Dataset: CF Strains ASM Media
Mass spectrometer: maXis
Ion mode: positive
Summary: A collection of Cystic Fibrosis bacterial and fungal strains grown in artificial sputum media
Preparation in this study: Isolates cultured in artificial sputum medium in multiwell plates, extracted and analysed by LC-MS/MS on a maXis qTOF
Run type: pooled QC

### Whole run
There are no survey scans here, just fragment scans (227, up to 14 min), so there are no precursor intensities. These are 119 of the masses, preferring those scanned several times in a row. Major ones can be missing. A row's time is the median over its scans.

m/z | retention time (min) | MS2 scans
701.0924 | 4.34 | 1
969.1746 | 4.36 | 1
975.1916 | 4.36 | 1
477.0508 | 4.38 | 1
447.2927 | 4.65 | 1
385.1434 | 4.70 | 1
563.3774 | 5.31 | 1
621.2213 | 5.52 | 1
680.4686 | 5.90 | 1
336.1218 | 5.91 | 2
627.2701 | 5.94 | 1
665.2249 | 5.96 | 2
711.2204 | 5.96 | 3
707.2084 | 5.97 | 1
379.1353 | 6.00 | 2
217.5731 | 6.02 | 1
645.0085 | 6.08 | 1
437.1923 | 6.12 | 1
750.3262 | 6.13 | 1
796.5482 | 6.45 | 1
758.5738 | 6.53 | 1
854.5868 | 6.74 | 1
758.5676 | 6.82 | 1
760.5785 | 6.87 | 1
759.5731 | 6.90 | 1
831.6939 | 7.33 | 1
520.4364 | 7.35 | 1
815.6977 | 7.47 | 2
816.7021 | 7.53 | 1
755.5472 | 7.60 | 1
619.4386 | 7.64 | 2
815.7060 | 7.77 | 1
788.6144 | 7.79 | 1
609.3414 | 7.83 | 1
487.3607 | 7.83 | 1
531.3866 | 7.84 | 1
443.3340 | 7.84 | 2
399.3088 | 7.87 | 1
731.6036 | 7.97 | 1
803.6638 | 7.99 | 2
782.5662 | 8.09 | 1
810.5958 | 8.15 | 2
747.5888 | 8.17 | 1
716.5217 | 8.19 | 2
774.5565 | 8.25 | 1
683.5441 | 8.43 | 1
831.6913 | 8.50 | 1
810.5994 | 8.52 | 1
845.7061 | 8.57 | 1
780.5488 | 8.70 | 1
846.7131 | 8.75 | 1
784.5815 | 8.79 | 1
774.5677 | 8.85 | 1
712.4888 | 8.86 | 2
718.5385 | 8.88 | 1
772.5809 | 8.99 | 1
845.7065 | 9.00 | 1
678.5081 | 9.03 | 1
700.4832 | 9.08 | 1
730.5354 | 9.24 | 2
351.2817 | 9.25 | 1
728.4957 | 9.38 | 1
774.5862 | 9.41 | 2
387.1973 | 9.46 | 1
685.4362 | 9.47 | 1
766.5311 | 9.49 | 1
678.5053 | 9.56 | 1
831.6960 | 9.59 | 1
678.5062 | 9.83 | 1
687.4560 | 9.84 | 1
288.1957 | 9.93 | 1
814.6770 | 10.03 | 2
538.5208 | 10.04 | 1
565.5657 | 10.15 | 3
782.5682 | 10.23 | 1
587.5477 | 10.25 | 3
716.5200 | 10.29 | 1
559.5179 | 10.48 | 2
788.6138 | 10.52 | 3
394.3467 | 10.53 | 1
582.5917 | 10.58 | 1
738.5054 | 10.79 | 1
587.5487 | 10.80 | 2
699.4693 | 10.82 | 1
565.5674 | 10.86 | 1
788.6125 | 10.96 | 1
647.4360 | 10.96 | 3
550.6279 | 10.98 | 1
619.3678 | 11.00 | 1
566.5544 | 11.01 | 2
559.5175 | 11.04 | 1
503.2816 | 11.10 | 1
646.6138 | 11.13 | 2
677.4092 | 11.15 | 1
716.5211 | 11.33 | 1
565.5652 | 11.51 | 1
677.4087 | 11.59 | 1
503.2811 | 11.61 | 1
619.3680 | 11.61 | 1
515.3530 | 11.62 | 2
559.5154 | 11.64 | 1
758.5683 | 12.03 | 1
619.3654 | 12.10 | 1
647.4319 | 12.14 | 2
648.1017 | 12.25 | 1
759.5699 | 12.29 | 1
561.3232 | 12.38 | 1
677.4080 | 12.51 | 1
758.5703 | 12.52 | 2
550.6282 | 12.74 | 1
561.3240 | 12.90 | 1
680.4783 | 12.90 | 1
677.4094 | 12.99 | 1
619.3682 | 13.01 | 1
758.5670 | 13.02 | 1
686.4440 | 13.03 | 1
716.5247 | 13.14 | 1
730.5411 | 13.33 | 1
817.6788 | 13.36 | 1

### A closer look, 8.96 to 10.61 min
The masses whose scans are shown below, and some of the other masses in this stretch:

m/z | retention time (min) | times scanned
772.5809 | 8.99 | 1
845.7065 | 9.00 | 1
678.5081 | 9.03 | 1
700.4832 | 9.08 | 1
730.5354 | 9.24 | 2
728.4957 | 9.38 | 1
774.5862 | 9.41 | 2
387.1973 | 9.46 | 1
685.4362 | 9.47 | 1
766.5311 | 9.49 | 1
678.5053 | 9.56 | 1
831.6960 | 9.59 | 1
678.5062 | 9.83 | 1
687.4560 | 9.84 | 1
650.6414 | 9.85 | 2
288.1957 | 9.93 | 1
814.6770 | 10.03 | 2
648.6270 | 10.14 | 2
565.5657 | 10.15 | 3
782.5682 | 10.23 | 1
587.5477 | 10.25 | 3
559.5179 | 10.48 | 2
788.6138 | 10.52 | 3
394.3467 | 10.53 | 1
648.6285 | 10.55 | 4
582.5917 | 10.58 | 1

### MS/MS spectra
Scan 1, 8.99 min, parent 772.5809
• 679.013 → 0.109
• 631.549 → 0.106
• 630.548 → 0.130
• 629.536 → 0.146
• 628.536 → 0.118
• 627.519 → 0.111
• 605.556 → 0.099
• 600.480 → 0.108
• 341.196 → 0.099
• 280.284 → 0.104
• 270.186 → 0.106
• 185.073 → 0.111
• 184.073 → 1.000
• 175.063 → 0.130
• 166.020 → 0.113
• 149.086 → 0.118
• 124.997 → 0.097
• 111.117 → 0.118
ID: Tentative composition C43H83NO8P+. Estimated probability 0.64.
Fragment ions: 630.548 C40H72NO4+; 270.186 C18H24NO+; 111.117 C8H15+

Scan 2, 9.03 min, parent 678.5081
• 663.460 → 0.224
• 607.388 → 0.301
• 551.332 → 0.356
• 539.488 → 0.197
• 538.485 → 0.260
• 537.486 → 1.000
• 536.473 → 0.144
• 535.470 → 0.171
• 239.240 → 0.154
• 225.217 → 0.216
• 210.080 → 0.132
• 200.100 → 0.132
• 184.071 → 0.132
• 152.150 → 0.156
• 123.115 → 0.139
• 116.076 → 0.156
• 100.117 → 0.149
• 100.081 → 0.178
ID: Tentative composition C36H73NO8P+.

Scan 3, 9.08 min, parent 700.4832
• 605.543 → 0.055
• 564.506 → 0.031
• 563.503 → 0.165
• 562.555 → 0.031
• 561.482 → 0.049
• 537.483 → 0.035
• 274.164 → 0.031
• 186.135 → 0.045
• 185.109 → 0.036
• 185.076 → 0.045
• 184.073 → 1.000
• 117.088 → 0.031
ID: Tentative composition C36H72NNaO8P+. Another ion of the same compound would help confirm this. Estimated probability 0.64.
Fragment ions: 563.503 C34H68NaO4+; 561.482 C34H66NaO4+

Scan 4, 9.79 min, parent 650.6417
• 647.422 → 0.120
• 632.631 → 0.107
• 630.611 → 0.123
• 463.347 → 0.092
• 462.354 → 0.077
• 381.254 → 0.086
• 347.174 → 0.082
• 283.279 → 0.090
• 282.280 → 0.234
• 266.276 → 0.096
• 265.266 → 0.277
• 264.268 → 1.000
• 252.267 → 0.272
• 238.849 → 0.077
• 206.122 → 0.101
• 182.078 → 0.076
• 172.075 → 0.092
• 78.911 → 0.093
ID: [M+H]+ of Cer 18:1;O2/24:0, C42H83NO3 (rule-based lipid annotation).
Fragment ions: 632.631 C42H82NO2+; 282.280 C18H36NO+; 264.268 C18H34N+; 252.267 C17H34N+

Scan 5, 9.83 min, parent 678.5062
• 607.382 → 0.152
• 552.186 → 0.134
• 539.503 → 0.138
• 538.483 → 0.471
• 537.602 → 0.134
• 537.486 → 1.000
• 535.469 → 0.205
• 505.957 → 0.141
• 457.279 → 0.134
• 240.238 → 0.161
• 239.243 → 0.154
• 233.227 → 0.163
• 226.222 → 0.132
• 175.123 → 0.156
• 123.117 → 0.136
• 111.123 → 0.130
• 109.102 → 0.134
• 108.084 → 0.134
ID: PE 31:0, C36H72NO8P, [M+H]+; phosphatidylethanolamine by its class-specific fragments.
Fragment ions: 539.503 C34H67O4+; 538.483 C33H64NO4+; 537.486 C34H65O4+; 535.469 C34H63O4+; 233.227 C17H29+; 123.117 C9H15+; 109.102 C8H13+

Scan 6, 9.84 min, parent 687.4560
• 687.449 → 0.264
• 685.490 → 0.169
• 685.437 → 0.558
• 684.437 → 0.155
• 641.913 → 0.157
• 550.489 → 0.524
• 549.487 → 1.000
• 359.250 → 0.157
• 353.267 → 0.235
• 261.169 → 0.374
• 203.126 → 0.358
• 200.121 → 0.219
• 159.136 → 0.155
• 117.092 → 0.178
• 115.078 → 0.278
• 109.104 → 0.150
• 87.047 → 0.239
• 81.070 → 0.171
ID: Small ions: 81.070 C6H9+. No confident formula. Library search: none.

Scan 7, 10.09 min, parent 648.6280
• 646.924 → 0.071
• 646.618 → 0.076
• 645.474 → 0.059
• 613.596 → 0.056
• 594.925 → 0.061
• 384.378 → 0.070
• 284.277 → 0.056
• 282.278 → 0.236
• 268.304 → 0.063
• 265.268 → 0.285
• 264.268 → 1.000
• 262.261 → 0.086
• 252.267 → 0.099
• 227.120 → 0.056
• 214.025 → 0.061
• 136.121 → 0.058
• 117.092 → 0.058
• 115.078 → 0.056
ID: Cer 18:1;O2/24:1, C42H81NO3, [M+H]+; ceramide by its class-specific fragments.
Fragment ions: 613.596 C42H77O2+; 282.278 C18H36NO+; 264.268 C18H34N+; 252.267 C17H34N+; 117.092 C6H13O2+

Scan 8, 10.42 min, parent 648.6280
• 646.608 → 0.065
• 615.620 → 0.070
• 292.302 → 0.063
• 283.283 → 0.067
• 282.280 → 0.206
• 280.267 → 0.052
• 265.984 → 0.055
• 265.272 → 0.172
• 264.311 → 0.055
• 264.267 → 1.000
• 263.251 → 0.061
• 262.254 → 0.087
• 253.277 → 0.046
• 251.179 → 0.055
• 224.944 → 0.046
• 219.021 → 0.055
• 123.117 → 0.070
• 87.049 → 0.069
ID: Level 3: Cer 18:1;O2/24:1 | C42H81NO3 | [M+H]+. Double-bond positions are not determined.
Fragment ions: 292.302 C20H38N+; 282.280 C18H36NO+; 264.267 C18H34N+; 262.254 C18H32N+; 123.117 C9H15+

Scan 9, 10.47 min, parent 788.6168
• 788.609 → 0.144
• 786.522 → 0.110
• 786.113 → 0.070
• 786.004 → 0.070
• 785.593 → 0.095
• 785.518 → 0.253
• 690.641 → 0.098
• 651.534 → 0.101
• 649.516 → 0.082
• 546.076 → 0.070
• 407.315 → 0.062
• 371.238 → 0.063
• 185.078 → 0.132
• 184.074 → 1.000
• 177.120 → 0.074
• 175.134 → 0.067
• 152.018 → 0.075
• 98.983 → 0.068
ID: Lipid: PC 36:1 (C44H86NO8P, [M+H]+).
Fragment ions: 788.609 C44H87NO8P+ (precursor); 690.641 C44H84NO4+; 649.516 C36H74O7P+; 407.315 C25H43O4+; 371.238 C27H31O+; 175.134 C9H19O3+; 98.983 H4O4P+

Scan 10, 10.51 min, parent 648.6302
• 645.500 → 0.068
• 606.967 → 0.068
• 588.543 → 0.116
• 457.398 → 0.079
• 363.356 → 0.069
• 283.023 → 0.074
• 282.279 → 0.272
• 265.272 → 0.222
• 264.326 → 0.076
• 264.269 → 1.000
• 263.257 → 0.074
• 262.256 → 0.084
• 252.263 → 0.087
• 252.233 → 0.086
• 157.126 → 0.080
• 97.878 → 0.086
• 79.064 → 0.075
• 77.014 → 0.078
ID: The fragments point to ceramide: Cer 18:1;O2/24:1, C42H81NO3, [M+H]+.
Fragment ions: 282.279 C18H36NO+; 264.269 C18H34N+; 252.233 C16H30NO+

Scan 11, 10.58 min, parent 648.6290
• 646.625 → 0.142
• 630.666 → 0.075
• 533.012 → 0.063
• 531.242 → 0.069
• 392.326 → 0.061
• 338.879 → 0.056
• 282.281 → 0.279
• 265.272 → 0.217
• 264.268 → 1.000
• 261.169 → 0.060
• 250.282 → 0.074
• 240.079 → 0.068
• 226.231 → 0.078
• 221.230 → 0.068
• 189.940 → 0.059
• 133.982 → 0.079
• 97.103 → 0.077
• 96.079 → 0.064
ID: ceramide; Cer 18:1;O2/24:1; C42H81NO3; [M+H]+.
Fragment ions: 282.281 C18H36NO+; 264.268 C18H34N+

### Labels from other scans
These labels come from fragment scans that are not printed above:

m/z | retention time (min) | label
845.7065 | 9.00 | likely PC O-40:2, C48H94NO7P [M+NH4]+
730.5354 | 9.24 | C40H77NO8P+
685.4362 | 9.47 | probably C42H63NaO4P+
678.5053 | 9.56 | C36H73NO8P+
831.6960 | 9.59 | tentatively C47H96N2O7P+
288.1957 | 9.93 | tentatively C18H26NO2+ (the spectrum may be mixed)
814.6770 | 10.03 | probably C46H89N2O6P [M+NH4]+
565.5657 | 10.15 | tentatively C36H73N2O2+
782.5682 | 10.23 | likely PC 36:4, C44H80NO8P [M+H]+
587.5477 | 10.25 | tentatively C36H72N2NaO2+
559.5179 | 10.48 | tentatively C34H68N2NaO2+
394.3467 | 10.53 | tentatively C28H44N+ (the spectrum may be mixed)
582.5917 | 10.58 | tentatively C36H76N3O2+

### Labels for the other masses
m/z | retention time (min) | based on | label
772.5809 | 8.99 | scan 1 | tentatively C43H83NO8P+
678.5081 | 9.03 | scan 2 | tentatively C36H73NO8P+
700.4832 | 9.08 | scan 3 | tentatively C36H72NNaO8P+
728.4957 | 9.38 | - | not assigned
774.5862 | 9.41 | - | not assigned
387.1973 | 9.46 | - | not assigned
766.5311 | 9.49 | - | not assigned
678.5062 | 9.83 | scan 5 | PE 31:0, C36H72NO8P [M+H]+
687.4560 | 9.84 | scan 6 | not assigned
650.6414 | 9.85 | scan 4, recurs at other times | Cer 18:1;O2/24:0, C42H83NO3 [M+H]+ (perhaps background, or a peak's tail)
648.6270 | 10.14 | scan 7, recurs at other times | Cer 18:1;O2/24:1, C42H81NO3 [M+H]+ (perhaps background, or a peak's tail)
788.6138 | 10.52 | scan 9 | PC 36:1, C44H86NO8P [M+H]+
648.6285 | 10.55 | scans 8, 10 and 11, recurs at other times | Cer 18:1;O2/24:1, C42H81NO3 [M+H]+ (perhaps background, or a peak's tail)